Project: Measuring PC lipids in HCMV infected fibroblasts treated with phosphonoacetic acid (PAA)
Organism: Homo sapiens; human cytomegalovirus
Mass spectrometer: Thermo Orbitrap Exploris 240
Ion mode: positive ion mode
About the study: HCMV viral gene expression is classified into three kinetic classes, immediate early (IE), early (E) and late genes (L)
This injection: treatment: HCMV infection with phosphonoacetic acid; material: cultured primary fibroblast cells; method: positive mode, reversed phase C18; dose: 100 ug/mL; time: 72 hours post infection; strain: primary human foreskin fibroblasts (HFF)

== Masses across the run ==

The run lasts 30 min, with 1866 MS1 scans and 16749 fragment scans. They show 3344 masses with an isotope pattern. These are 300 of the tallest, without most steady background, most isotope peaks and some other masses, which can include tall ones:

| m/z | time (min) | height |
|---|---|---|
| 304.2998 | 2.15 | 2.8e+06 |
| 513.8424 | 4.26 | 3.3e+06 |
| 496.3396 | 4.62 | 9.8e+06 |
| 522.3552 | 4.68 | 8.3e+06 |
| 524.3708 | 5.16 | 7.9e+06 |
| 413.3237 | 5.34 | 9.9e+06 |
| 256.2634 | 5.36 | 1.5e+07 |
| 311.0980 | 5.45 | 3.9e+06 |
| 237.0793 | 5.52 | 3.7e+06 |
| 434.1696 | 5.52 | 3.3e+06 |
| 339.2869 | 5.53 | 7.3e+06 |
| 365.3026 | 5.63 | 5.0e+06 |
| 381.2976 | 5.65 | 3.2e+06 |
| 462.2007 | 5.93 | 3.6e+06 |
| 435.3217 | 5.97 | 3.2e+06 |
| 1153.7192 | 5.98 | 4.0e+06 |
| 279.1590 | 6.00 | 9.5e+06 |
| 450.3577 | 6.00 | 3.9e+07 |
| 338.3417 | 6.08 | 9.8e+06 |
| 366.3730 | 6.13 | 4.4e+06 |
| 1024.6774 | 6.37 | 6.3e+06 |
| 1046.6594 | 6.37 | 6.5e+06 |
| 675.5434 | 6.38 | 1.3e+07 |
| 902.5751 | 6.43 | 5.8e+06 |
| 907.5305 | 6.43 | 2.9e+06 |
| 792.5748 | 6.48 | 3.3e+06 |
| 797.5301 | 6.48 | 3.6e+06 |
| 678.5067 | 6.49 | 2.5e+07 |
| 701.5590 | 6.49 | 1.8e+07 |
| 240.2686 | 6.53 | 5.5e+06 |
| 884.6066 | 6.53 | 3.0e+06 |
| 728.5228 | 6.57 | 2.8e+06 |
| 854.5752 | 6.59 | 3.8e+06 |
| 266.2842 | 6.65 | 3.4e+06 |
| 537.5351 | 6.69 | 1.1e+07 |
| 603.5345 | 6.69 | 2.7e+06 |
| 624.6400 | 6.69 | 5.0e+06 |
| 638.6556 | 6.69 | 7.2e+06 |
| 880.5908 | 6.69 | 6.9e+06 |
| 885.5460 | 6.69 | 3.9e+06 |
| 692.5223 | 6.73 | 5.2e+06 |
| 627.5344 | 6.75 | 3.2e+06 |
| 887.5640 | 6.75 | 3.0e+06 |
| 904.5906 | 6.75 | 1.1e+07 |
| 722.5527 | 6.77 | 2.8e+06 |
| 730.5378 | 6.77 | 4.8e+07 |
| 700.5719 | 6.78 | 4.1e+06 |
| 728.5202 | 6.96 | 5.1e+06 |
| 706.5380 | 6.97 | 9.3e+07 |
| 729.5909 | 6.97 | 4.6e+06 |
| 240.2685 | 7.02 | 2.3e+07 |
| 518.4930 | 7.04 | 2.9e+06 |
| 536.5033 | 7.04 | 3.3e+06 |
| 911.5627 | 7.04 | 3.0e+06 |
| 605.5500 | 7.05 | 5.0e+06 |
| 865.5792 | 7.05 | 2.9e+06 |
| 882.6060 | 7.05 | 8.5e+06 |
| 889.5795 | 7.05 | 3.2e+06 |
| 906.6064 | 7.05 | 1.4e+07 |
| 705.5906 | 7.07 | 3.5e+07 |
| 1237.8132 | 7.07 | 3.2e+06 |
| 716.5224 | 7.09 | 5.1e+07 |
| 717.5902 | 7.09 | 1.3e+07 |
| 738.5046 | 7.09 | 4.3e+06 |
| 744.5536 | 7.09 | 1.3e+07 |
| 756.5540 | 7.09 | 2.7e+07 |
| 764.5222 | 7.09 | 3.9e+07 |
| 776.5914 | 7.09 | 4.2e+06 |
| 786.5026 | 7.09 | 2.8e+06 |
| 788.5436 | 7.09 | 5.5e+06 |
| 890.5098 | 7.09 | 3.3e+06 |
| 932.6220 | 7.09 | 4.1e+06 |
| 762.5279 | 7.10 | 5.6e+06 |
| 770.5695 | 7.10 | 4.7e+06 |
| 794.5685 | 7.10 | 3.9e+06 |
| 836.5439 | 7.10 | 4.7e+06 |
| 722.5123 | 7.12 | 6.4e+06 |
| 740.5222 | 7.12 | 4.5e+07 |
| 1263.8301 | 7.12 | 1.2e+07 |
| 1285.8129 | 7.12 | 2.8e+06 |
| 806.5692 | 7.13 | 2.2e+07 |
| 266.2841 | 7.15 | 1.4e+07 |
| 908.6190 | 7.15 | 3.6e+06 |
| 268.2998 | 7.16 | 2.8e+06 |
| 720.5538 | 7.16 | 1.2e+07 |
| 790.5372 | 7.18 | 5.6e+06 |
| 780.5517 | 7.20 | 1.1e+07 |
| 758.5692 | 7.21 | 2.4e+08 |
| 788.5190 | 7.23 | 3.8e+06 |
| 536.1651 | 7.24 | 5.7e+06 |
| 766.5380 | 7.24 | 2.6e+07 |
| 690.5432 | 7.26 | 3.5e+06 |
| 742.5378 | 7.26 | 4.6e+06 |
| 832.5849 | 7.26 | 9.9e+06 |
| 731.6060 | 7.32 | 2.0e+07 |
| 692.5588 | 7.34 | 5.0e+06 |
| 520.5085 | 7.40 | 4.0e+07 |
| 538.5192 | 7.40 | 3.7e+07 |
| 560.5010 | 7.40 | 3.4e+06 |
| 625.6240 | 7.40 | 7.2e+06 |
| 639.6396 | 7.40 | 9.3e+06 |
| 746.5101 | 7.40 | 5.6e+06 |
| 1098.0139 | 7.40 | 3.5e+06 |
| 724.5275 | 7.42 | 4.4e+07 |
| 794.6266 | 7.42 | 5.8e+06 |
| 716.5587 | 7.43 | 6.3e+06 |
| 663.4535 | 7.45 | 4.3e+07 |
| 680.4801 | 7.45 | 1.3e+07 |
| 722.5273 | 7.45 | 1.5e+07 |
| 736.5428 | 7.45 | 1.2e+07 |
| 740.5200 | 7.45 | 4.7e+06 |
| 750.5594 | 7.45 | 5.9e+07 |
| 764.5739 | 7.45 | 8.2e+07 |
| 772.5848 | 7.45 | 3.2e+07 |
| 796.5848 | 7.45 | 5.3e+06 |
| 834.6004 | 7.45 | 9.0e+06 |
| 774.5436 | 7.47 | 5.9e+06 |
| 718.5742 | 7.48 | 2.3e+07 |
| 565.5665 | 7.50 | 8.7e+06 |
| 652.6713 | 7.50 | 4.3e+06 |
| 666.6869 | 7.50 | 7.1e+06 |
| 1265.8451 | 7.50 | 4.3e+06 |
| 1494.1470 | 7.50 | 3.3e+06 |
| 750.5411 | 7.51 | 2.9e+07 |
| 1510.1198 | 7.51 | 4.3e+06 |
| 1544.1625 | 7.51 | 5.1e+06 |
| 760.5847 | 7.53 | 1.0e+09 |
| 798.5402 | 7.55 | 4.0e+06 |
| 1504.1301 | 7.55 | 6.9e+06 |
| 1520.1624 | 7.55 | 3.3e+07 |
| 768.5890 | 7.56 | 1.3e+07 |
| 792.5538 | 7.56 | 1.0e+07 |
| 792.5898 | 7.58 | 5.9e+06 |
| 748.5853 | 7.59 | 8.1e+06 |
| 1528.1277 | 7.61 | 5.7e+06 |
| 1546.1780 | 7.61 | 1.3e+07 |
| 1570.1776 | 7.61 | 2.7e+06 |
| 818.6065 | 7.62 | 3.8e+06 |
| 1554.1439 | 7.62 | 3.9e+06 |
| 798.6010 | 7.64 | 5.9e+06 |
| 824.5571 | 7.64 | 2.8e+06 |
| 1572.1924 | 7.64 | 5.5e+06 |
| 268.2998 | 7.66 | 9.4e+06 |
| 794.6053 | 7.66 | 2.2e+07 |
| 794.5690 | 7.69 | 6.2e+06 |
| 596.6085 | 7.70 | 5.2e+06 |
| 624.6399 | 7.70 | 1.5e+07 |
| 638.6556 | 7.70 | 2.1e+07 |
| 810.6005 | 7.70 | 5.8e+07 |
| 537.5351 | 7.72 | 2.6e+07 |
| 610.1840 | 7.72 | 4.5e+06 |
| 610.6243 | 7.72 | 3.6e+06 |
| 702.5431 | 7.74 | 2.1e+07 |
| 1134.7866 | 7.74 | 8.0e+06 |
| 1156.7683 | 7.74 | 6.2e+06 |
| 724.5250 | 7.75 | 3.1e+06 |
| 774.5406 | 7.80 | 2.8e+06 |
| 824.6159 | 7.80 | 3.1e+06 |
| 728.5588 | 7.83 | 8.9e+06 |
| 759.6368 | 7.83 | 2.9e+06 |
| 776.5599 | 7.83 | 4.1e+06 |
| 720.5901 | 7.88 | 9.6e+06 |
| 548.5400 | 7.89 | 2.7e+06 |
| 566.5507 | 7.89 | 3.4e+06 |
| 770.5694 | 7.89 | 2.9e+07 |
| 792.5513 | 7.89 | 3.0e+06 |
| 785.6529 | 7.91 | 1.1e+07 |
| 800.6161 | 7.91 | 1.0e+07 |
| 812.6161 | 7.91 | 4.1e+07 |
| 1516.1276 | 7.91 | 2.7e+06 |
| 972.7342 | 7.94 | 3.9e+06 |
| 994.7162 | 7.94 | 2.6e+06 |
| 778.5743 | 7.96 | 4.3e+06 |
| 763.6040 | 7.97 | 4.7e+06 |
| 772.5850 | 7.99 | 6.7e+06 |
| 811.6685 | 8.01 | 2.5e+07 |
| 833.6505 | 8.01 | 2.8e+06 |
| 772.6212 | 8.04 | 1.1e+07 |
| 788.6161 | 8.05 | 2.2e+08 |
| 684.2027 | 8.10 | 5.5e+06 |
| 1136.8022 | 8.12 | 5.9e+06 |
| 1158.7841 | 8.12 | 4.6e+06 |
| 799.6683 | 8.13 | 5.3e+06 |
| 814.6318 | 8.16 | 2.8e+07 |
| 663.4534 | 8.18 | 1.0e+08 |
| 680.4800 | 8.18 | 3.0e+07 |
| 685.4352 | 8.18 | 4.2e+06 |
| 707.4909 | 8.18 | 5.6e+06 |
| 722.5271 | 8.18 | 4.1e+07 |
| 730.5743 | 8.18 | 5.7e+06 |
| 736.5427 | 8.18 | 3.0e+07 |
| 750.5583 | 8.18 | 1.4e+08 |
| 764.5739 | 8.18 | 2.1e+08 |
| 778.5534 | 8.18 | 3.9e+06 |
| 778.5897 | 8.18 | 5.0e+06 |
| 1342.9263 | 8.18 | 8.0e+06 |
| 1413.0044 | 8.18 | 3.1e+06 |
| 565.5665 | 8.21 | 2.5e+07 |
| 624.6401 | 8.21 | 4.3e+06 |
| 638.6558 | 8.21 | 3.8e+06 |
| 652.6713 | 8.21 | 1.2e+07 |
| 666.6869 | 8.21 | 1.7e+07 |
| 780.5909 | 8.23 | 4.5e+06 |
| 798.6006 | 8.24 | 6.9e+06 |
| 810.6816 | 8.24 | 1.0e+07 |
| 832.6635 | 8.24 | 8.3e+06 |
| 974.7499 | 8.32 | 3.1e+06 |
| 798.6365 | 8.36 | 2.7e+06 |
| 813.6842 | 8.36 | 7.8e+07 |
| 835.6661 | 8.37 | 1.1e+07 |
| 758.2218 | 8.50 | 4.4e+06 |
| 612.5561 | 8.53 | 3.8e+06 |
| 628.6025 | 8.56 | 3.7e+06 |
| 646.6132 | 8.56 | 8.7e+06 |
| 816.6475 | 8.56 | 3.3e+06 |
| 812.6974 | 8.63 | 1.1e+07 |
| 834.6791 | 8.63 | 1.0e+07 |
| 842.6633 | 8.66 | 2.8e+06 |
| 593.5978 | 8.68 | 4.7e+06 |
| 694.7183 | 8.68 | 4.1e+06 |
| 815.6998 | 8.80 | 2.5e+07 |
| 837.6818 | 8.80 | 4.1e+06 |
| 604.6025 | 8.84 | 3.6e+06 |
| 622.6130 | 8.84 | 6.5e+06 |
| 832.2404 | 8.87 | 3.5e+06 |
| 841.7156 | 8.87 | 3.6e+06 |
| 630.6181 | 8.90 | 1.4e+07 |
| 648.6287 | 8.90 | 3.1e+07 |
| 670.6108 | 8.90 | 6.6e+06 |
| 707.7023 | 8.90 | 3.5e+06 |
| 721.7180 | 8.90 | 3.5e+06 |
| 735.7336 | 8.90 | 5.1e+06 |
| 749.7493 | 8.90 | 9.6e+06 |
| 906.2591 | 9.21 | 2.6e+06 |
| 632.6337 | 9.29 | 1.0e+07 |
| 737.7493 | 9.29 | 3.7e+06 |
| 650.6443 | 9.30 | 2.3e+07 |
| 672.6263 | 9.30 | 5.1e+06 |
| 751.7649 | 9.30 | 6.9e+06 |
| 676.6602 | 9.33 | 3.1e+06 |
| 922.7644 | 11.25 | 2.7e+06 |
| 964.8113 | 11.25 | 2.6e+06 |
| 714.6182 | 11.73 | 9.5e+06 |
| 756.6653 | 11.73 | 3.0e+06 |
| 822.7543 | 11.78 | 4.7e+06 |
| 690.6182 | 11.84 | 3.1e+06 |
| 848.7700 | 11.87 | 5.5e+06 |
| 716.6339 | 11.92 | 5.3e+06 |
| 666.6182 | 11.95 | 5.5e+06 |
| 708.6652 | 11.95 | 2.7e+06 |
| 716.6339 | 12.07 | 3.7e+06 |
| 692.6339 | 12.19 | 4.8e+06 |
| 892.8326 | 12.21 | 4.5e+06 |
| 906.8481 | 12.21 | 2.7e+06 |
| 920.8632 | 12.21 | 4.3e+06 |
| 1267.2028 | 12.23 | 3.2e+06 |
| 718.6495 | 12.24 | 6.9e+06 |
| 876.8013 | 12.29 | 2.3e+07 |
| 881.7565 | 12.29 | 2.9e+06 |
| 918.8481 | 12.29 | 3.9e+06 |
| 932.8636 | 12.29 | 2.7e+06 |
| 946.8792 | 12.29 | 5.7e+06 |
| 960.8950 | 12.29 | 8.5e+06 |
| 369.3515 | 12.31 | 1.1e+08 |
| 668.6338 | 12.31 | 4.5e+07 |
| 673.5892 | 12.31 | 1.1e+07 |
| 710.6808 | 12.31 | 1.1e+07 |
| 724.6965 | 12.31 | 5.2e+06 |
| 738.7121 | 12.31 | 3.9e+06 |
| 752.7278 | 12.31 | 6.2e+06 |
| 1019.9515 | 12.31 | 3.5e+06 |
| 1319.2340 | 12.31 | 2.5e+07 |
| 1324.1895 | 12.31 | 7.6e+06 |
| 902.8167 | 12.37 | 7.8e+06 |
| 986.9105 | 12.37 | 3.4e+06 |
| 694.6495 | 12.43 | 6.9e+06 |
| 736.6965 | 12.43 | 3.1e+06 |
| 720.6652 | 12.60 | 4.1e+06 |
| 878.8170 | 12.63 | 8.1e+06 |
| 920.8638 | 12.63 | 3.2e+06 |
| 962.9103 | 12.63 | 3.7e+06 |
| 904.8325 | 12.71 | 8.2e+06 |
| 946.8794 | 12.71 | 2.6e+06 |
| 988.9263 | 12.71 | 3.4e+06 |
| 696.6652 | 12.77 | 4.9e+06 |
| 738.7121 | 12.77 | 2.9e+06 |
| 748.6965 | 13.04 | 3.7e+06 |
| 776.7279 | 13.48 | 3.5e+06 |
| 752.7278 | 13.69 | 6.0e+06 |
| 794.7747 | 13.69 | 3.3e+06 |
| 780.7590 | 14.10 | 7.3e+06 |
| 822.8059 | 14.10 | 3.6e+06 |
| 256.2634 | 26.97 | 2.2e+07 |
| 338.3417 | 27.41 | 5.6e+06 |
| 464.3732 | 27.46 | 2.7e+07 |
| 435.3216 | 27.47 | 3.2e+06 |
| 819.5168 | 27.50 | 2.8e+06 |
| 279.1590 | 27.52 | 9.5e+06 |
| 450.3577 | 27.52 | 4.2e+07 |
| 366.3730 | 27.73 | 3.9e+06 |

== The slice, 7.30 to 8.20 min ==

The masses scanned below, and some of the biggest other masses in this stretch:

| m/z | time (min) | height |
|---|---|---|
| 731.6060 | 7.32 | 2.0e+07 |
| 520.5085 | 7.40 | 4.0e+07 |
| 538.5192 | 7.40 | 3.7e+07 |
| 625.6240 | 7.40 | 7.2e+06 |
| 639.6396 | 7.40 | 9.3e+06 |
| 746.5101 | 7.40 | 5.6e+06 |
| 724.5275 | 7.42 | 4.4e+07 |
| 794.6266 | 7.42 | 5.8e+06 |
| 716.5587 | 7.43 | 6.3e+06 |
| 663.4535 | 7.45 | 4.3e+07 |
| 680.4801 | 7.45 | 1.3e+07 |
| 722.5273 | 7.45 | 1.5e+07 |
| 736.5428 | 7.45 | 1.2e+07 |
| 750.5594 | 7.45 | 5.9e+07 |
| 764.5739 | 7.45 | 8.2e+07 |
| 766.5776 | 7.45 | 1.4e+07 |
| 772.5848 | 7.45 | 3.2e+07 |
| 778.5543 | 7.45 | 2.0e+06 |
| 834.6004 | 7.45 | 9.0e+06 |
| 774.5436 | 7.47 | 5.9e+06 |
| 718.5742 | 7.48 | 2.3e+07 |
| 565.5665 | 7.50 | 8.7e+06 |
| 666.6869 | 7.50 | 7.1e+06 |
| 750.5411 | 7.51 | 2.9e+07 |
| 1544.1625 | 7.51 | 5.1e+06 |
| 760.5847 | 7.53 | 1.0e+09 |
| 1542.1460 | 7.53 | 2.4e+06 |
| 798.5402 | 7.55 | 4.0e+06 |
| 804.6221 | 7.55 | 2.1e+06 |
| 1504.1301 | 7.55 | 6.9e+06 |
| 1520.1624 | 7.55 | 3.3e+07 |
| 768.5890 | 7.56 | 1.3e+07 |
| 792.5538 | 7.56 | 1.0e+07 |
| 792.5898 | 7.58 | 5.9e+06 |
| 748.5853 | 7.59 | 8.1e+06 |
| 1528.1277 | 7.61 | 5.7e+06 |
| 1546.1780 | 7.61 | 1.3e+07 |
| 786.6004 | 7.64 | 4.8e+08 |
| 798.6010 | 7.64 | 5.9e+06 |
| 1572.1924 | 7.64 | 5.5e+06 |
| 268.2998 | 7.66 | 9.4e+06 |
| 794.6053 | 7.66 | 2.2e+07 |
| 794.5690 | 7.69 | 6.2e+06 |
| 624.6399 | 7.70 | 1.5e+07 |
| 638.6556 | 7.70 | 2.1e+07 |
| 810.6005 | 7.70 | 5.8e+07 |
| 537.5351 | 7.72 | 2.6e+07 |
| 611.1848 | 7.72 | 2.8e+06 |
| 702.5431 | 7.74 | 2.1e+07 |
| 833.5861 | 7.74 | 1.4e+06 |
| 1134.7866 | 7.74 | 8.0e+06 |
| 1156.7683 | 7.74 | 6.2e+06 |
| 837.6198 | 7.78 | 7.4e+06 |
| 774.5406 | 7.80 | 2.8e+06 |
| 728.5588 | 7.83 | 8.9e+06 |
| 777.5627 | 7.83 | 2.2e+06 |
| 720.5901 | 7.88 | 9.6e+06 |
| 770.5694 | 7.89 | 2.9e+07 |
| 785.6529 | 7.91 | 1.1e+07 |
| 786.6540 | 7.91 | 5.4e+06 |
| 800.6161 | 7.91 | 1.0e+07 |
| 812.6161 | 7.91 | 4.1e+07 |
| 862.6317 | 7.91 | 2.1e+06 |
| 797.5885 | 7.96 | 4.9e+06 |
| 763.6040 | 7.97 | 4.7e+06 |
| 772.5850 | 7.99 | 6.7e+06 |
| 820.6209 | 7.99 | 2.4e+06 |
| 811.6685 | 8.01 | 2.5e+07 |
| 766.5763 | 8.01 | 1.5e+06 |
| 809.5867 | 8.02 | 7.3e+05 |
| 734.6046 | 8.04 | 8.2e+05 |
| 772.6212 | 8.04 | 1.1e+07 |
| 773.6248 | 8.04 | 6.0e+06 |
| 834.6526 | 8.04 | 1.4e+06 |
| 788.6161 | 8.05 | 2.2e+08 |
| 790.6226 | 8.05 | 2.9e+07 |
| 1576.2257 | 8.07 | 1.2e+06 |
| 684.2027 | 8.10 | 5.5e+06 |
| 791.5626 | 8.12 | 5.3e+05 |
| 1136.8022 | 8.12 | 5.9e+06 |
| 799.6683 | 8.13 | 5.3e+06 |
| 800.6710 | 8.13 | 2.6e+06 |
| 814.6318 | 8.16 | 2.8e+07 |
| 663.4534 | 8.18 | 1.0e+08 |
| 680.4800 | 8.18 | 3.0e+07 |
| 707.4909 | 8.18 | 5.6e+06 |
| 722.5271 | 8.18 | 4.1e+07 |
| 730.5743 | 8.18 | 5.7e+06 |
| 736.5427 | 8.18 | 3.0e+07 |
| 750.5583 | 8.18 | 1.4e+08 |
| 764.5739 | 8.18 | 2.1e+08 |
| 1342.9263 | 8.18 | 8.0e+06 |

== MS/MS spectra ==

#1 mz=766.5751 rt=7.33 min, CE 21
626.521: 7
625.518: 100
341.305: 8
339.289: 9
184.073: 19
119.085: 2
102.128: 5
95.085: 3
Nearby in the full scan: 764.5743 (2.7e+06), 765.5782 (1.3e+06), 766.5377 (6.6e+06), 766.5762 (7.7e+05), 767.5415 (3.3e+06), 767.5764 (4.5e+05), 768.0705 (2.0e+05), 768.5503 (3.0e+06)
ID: Composition C44H81NO7P+; not identified further. Class: Glycerophospholipids.
Peaks:
  m/z 341.305 C21H41O3+
  m/z 339.289 C21H39O3+
  m/z 184.073 C5H15NO4P+
  m/z 102.128 C6H16N+

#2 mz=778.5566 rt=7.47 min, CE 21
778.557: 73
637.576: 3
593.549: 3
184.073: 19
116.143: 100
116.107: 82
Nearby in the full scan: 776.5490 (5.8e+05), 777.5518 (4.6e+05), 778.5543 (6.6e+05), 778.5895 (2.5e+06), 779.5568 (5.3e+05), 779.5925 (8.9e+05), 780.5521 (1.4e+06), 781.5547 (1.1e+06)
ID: Unassigned. The spectrum may be mixed.

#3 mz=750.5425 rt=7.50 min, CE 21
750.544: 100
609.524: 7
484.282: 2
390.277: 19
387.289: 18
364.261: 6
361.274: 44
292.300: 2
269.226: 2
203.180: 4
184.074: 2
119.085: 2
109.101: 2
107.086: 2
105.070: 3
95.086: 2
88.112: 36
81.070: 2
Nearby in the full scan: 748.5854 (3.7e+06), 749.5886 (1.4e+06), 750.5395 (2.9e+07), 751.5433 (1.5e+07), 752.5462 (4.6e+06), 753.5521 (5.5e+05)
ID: Likely the lipid PE O-38:6 (C43H76NO7P, [M+H]+).
Peaks:
  m/z 750.544 precursor
  m/z 609.524 C41H69O3+
  m/z 390.277 C20H41NO4P+
  m/z 387.289 C25H39O3+
  m/z 364.261 C18H39NO4P+
  m/z 361.274 C23H37O3+
  m/z 292.300 C20H38N+
  m/z 269.226 C20H29+
  m/z 203.180 C15H23+
  m/z 184.074 C5H15NO4P+
  m/z 119.085 C9H11+
  m/z 109.101 C8H13+
  m/z 105.070 C8H9+
  m/z 95.086 C7H11+
  m/z 88.112 C5H14N+
  m/z 81.070 C6H9+

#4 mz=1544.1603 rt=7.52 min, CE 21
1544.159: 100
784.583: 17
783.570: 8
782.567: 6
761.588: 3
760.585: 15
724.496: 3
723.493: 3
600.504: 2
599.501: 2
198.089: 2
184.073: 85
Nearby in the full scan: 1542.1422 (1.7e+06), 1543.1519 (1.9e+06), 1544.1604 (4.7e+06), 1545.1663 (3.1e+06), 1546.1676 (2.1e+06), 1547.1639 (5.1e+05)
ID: Ion formula probably C86H165N2O16P2+.
Peaks:
  m/z 1544.159 precursor
  m/z 184.073 C5H15NO4P+

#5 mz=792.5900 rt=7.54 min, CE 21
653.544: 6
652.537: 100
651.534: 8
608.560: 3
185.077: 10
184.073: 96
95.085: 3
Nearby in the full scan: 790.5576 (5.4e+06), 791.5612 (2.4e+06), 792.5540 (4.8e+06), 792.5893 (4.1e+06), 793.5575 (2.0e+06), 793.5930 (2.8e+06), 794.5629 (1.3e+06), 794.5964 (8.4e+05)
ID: Ion formula probably C46H83NO7P+. The spectrum may be mixed.

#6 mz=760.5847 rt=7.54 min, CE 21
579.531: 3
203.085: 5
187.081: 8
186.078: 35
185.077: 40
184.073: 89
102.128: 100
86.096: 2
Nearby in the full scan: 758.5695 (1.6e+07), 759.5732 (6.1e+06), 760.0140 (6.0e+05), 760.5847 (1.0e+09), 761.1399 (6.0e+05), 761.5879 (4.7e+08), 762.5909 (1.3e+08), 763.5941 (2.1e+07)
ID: Fragments are those of a phosphatidylcholine. Mass fits PC 34:1, C42H82NO8P, as [M+H]+. Only the total of carbons and double bonds is known.
Peaks:
  m/z 203.085 C16H11+
  m/z 184.073 C5H15NO4P+
  m/z 102.128 C6H16N+

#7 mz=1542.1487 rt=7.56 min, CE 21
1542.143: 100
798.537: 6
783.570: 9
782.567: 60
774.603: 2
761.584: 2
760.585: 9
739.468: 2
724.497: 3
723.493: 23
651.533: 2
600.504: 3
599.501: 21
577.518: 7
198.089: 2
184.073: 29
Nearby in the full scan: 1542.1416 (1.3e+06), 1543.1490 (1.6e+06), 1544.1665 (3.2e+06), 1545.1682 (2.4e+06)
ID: Appears at about the same time as scan 6, and together they fit one molecule, C42H82NO8P, as [M+H]+ there and [2M+Na]+ here. So this ion is probably C84H164N2NaO16P2+.

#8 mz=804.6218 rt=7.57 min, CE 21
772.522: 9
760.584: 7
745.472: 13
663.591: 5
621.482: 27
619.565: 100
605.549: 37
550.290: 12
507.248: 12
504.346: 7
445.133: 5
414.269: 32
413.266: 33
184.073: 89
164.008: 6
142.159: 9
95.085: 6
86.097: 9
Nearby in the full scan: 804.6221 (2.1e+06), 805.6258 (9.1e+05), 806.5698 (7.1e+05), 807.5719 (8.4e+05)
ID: Unassigned.

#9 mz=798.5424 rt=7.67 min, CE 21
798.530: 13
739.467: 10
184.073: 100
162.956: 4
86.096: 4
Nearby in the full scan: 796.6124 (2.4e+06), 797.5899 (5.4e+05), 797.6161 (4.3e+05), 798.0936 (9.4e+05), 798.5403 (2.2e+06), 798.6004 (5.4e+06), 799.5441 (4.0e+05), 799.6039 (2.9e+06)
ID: Appears at about the same time as scan 6, and together they fit one molecule, C42H82NO8P, as [M+H]+ there and [M+K]+ here. That would make the ion C42H82KNO8P+.
Peaks:
  m/z 739.467 C39H73KO8P+
  m/z 162.956 C2H5KO4P+

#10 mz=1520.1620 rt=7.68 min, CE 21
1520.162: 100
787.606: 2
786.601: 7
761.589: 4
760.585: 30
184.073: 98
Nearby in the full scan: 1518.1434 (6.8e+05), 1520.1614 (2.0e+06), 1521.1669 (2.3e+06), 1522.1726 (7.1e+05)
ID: Comes out with scan 6, and together they fit one molecule, C42H82NO8P, as [M+H]+ there and [2M+H]+ here. Likely the lipid PC 34:1 (C42H82NO8P, [2M+H]+). Another ion of the same compound would help confirm this.
Peaks:
  m/z 1520.162 precursor
  m/z 184.073 C5H15NO4P+

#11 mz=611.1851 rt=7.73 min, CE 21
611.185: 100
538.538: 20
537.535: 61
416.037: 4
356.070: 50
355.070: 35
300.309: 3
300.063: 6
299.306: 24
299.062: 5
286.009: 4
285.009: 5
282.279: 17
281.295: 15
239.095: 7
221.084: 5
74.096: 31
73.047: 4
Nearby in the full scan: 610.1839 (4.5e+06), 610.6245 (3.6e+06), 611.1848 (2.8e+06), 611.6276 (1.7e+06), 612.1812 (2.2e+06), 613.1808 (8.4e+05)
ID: No confident match or formula. The spectrum may be mixed.

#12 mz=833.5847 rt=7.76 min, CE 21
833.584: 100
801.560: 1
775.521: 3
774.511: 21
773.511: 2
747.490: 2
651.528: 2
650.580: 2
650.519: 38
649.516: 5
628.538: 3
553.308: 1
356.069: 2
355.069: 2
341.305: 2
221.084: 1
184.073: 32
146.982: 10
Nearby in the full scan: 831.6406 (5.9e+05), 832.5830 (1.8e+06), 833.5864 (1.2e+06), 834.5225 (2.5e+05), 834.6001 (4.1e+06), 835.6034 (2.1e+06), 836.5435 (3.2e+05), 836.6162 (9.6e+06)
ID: Likely the lipid PC 38:4 (C46H84NO8P, [M+Na]+). What was isolated is the M+1 isotope of that ion.

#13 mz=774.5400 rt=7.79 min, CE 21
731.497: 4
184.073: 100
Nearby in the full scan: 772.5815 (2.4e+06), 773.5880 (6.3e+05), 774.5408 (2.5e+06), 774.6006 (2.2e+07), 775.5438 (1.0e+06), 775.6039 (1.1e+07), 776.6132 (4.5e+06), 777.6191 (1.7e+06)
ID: Ion formula probably C43H78NNaO7P+. Another ion of the same compound would help confirm this. The spectrum may be mixed.

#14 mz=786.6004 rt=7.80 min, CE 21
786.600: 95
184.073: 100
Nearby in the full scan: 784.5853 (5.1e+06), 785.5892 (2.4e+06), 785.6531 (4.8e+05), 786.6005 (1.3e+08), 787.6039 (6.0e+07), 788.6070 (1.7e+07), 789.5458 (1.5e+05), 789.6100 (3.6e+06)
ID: Composition C44H85NO8P+; not identified further. Class: Glycerophospholipids.
Peaks:
  m/z 786.600 precursor
  m/z 184.073 C5H15NO4P+

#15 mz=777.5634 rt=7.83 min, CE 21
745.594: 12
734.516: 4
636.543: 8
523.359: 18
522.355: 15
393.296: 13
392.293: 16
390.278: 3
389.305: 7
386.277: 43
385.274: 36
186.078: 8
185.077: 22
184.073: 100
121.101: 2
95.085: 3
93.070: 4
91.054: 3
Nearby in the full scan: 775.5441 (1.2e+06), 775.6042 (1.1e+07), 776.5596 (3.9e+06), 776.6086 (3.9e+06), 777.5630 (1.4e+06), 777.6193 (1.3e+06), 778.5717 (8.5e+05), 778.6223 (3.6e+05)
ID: Composition C45H79NO7P+; not identified further. Class: Glycerophospholipids. What was isolated is the M+1 isotope of that ion.

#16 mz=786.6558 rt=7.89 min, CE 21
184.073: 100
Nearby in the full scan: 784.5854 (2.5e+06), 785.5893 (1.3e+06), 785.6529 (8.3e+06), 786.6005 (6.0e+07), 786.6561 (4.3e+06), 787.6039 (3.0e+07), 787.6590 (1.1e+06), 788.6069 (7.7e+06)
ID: Likely the lipid SM 40:2;O2 (C45H89N2O6P, [M+H]+). What was isolated is the M+1 isotope of that ion. The spectrum may be mixed.

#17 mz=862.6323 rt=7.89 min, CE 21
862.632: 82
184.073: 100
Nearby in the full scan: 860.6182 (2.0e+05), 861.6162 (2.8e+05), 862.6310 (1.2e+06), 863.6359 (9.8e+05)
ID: Ion C50H89NO8P+, likely [M+H]+ of C50H88NO8P; structure open. Class: Glycerophospholipids.
Peaks:
  m/z 862.632 precursor
  m/z 184.073 C5H15NO4P+

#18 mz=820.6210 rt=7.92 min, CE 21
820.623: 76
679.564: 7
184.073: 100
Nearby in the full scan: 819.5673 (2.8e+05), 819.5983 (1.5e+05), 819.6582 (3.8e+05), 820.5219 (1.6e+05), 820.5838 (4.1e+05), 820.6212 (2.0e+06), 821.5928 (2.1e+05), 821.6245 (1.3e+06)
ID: Ion C48H87NO7P+, likely [M+H]+ of C48H86NO7P; structure open. Class: Glycerophospholipids.
Peaks:
  m/z 820.623 precursor
  m/z 184.073 C5H15NO4P+

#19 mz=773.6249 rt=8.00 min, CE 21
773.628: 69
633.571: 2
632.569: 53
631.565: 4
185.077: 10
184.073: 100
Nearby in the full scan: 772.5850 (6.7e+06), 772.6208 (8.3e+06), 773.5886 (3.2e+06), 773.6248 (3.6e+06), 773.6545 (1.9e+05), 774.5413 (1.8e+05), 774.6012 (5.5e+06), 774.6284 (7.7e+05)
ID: Likely the lipid PC O-36:2 (C44H86NO7P, [M+H]+). What was isolated is the M+1 isotope of that ion.

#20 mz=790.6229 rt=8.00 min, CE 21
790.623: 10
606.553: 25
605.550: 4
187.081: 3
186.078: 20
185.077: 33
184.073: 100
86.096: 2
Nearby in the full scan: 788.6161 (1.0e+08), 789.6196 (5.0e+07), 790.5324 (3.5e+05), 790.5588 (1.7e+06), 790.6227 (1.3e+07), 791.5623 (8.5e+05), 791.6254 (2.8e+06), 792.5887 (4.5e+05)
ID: Likely the lipid PC 36:1 (C44H86NO8P, [M+H]+). What was isolated is the M+2 isotope of that ion.

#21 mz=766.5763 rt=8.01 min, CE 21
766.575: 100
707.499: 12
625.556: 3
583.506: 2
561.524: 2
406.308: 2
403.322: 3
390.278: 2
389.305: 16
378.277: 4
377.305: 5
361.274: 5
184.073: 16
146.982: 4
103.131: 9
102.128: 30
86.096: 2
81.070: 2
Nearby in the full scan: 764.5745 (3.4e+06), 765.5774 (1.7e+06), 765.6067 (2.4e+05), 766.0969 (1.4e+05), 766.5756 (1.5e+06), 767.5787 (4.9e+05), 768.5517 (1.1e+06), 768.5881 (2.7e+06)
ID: Neutral losses: C2H8NO4P to 625.556.

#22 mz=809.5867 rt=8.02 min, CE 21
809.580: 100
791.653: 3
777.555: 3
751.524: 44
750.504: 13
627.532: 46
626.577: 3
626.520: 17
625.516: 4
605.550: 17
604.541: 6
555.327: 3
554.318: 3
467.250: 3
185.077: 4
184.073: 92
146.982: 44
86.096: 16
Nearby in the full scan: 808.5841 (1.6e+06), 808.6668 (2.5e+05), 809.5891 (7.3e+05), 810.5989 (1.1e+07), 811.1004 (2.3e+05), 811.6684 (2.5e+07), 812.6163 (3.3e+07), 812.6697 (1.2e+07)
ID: Ion formula probably C44H84NNaO8P+. Class: Glycerophospholipids. What was isolated is the M+1 isotope of that ion.

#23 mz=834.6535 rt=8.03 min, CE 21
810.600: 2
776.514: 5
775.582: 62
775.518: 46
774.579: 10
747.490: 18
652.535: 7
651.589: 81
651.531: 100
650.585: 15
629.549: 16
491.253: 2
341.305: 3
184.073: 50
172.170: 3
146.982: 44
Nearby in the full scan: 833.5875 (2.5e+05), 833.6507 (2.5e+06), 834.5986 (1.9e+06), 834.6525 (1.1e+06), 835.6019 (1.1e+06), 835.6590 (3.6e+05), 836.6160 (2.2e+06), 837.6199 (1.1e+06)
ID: Composition C47H91N2NaO6P+; not identified further. What was isolated is the M+1 isotope of that ion. The spectrum may be mixed.

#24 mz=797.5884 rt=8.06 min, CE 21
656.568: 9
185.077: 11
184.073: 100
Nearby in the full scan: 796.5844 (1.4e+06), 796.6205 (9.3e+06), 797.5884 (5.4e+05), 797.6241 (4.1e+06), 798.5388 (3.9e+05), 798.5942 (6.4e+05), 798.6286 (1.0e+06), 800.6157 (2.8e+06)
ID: Composition C45H83NO8P+; not identified further. Class: Glycerophospholipids. What was isolated is the M+1 isotope of that ion. The spectrum may be mixed.

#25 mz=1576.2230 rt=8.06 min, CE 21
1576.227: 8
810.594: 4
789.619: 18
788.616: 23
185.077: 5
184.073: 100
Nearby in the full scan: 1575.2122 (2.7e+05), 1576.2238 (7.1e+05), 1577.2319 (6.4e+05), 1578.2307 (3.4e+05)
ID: Likely the lipid PC 36:1 (C44H86NO8P, [2M+H]+). Another ion of the same compound would help confirm this.
Peaks:
  m/z 1576.227 precursor
  m/z 184.073 C5H15NO4P+

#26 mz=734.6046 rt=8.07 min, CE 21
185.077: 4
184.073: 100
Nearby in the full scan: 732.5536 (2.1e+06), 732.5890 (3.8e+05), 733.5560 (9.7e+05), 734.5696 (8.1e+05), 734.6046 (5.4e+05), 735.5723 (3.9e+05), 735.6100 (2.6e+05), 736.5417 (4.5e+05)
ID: Likely the lipid PC O-33:0 (C41H84NO7P, [M+H]+). The spectrum may be mixed.
Peaks:
  m/z 184.073 C5H15NO4P+

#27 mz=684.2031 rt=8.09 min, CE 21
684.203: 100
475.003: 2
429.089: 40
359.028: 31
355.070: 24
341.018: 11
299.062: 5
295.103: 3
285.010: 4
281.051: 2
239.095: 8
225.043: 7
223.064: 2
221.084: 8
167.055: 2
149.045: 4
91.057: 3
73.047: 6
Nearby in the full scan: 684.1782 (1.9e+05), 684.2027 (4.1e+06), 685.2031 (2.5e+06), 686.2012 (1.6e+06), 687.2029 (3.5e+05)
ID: Reads as siloxane background ion.

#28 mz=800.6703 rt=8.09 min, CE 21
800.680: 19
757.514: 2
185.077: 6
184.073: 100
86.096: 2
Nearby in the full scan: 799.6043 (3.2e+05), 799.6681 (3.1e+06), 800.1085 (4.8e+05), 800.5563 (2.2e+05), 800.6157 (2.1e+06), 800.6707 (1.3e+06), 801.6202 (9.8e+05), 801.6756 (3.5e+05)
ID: Likely the lipid SM 41:2;O2 (C46H91N2O6P, [M+H]+). What was isolated is the M+1 isotope of that ion. The spectrum may be mixed.

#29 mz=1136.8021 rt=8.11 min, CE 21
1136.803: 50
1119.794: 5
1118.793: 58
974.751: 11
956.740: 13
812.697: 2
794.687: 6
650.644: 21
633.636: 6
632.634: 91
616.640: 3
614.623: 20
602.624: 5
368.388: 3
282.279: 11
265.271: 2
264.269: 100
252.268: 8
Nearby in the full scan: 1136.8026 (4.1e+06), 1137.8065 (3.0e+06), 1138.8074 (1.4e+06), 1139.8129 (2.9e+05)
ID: Ion C60H114NO18+, likely [M+H]+ of C60H113NO18; structure open. Class: Sphingolipids.
Candidates for C60H113NO18 [M+H]+, with the chance of each:
  22% CCCCCCCCCCCCCC=CC(O)C(COC1OC(CO)C(OC2OC(CO)C(OC3OC(CO)C(O)C(O)C3O)C(O)C2O)C(O)C1O)NC(=O)CCCCCCCCCCCCCCCCCCCCCCC
  11% CCCCCCCCCCCCCC=CC(O)C(COC1OC(CO)C(O)C(OC2OC(CO)C(O)C(O)C2O)C1OC1OC(CO)C(O)C(O)C1O)NC(=O)CCCCCCCCCCCCCCCCCCCCCCC
  9% CCCCCCCCCCCCCC=CC(O)C(COC1OC(COC2OC(CO)C(OC3OC(CO)C(O)C(O)C3O)C(O)C2O)C(O)C(O)C1O)NC(=O)CCCCCCCCCCCCCCCCCCCCCCC
  8% iGb3Cer d18:1/24:0, CCCCCCCCCCCCCC=CC(O)C(COC1OC(CO)C(OC2OC(CO)C(O)C(OC3OC(CO)C(O)C(O)C3O)C2O)C(O)C1O)NC(=O)CCCCCCCCCCCCCCCCCCCCCCC
  50% none of these
Peaks:
  m/z 1136.803 precursor
  m/z 1118.793 C60H112NO17+
  m/z 974.751 C54H104NO13+
  m/z 956.740 C54H102NO12+
  m/z 794.687 C48H92NO7+
  m/z 650.644 C42H84NO3+
  m/z 632.634 C42H82NO2+
  m/z 282.279 C18H36NO+
  m/z 264.269 C18H34N+
  m/z 252.268 C17H34N+

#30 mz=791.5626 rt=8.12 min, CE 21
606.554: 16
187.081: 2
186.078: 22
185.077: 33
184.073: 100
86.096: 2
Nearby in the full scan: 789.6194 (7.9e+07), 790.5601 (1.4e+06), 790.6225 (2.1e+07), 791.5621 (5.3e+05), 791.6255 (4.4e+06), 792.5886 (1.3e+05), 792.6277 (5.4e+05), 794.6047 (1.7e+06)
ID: Likely the lipid PC 34:2;O2 (C42H80NO10P, [M+H]+). What was isolated is the M+1 isotope of that ion. The spectrum may be mixed.

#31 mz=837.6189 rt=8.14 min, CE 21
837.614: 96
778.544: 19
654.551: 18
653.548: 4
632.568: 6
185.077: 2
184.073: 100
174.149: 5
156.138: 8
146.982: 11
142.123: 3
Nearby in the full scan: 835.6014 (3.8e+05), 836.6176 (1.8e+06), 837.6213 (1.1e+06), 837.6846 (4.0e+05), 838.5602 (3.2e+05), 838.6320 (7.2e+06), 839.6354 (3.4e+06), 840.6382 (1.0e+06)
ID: Likely the lipid PC 40:5 (C48H86NO8P, [M+H]+). What was isolated is the M+1 isotope of that ion.

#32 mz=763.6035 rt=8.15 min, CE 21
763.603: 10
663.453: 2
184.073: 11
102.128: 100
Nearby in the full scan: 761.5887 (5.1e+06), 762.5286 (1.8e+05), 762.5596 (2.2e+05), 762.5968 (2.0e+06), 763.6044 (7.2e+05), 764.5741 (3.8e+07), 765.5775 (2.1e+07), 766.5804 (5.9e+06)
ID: A weak lead: PC 34:0, C42H84NO8P, [M+H]+. What was isolated is the M+1 isotope of that ion.

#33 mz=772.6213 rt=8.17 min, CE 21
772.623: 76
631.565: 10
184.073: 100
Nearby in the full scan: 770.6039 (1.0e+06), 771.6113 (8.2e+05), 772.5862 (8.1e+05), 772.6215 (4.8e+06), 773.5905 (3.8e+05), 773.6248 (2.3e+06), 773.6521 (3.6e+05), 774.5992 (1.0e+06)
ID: Likely the lipid PC O-36:2 (C44H86NO7P, [M+H]+).
Peaks:
  m/z 772.623 precursor
  m/z 631.565 C41H75O4+
  m/z 184.073 C5H15NO4P+

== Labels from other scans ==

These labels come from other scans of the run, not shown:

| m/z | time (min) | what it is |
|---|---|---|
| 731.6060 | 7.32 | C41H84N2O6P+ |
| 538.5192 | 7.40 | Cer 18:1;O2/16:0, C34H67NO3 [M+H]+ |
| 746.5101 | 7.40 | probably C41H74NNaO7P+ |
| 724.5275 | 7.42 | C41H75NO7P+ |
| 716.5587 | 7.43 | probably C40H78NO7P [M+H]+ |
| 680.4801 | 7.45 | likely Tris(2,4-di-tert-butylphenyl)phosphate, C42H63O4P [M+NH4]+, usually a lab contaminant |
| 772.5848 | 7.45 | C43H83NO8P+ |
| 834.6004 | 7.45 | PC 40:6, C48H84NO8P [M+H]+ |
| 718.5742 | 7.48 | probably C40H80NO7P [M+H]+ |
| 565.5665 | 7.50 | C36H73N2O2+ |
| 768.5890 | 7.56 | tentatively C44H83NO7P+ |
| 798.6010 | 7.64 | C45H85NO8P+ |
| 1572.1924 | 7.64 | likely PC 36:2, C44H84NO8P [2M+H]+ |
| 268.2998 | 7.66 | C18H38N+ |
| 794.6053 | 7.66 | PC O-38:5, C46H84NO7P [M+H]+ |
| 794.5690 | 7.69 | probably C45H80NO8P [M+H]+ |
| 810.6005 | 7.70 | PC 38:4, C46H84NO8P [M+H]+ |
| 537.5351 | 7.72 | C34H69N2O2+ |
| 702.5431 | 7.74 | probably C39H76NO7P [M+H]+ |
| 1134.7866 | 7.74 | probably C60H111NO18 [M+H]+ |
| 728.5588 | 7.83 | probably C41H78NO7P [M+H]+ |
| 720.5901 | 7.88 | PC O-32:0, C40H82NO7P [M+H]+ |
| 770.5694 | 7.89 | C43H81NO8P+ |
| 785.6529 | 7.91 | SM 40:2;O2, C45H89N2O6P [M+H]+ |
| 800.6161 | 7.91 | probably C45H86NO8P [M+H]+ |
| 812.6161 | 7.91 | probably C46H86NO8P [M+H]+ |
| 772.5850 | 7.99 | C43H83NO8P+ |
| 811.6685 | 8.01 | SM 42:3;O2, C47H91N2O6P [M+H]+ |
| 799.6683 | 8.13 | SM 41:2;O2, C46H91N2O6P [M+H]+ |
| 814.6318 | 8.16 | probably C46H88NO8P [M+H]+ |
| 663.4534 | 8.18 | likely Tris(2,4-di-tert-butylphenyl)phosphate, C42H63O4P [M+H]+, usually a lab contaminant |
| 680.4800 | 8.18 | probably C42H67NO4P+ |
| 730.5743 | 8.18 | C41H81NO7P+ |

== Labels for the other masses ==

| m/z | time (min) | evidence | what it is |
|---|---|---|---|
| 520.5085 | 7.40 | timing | probably [M+H-H2O]+ of the molecule that gives 538.5192 (Cer 18:1;O2/16:0) |
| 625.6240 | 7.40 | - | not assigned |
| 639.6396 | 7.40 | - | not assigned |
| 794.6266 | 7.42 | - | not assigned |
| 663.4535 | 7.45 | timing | probably [M+H]+ of the molecule that gives 680.4801 (likely Tris(2,4-di-tert-butylphenyl)phosphate), usually a lab contaminant |
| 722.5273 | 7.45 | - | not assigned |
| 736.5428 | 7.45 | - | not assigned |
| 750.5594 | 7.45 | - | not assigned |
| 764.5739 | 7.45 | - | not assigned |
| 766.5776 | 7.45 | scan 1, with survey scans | probably an isotope peak of 764.5739, and not the ion that its scan alone suggests |
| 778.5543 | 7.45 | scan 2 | not assigned |
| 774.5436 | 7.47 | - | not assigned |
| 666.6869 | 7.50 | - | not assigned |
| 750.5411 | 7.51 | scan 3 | likely PE O-38:6, C43H76NO7P [M+H]+ |
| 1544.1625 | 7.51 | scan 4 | tentatively C86H165N2O16P2+ |
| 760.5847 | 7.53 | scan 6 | PC 34:1, C42H82NO8P [M+H]+ |
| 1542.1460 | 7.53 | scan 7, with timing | probably [2M+Na]+ of the molecule that gives 760.5847 (PC 34:1) |
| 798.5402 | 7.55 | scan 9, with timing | probably [M+K]+ of the molecule that gives 760.5847 (PC 34:1) |
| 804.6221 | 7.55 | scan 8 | not assigned |
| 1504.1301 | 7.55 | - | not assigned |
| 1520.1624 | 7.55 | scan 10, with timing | probably [2M+H]+ of the molecule that gives 760.5847 (PC 34:1) |
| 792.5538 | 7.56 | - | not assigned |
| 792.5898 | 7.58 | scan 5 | tentatively C46H83NO7P+ (the spectrum may be mixed) |
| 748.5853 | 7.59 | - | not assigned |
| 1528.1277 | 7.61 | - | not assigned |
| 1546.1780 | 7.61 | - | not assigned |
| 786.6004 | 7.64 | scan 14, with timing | probably [M+H]+ of the molecule that gives 1572.1924 (likely PC 36:2) |
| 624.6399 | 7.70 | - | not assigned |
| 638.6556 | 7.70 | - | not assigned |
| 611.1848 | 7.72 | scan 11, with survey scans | probably an isotope peak of 610.1840 |
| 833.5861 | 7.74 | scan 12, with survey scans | probably an isotope peak of 832.5831 |
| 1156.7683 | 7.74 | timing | probably [M+Na]+ of the molecule that gives 1134.7866 (C60H111NO18) |
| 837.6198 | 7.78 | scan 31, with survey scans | probably an isotope peak of 836.6162 |
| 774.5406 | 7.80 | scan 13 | tentatively C43H78NNaO7P+ (the spectrum may be mixed) |
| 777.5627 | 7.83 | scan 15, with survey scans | probably an isotope peak of 776.5599 |
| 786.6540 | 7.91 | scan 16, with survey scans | probably an isotope peak of 785.6529 |
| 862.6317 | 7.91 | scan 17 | probably C50H88NO8P [M+H]+ |
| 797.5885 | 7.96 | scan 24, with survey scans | probably an isotope peak of 796.5850 |
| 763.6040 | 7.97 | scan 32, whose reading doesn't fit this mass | not assigned |
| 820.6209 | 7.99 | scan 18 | probably C48H86NO7P [M+H]+ |
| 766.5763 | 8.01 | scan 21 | not assigned |
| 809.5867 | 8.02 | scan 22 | perhaps an isotope peak of C44H84NNaO8P+ |
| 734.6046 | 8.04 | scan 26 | likely PC O-33:0, C41H84NO7P [M+H]+ (the spectrum may be mixed) |
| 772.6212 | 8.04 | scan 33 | likely PC O-36:2, C44H86NO7P [M+H]+ |
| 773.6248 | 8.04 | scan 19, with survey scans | probably an isotope peak of 772.6212 |
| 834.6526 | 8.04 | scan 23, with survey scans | probably an isotope peak of 833.6505 |
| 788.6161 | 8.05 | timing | probably [M+H]+ of the molecule that gives 1576.2257 (likely PC 36:1) |
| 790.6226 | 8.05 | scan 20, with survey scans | probably an isotope peak of 788.6161 |
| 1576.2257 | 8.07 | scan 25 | likely PC 36:1, C44H86NO8P [2M+H]+ |
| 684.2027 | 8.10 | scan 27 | probably a siloxane background ion |
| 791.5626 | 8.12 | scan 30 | perhaps an isotope peak of C42H81NO10P+ |
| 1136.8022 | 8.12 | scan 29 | probably C60H113NO18 [M+H]+ |
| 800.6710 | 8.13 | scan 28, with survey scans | probably an isotope peak of 799.6683 |
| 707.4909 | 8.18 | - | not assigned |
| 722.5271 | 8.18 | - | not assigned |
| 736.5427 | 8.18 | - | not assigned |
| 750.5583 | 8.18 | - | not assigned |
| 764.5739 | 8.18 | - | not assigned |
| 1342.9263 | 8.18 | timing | probably [2M+NH4]+ of the molecule that gives 663.4534 (likely Tris(2,4-di-tert-butylphenyl)phosphate), usually a lab contaminant |

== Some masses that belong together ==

- At 7.40 min, 2 masses probably come from one molecule, Cer 18:1;O2/16:0 (C34H67NO3): 538.5192 [M+H]+ and 520.5085 [M+H-H2O]+.
- At 7.45 min, 2 masses probably come from one molecule, likely Tris(2,4-di-tert-butylphenyl)phosphate (C42H63O4P), usually a lab contaminant: 680.4801 [M+NH4]+ and 663.4535 [M+H]+.
- At 7.53 min, 4 masses probably come from one molecule, PC 34:1 (C42H82NO8P): 760.5847 [M+H]+, 798.5402 [M+K]+, 1520.1624 [2M+H]+ and 1542.1460 [2M+Na]+.
- At 7.64 min, 2 masses probably come from one molecule, likely PC 36:2 (C44H84NO8P): 1572.1924 [2M+H]+ and 786.6004 [M+H]+.
- At 7.74 min, 2 masses probably come from one molecule, C60H111NO18: 1134.7866 [M+H]+ and 1156.7683 [M+Na]+.
- At 8.07 min, 2 masses probably come from one molecule, likely PC 36:1 (C44H86NO8P): 1576.2257 [2M+H]+ and 788.6161 [M+H]+.
- At 8.18 min, 2 masses probably come from one molecule, likely Tris(2,4-di-tert-butylphenyl)phosphate (C42H63O4P), usually a lab contaminant: 663.4534 [M+H]+ and 1342.9263 [2M+NH4]+.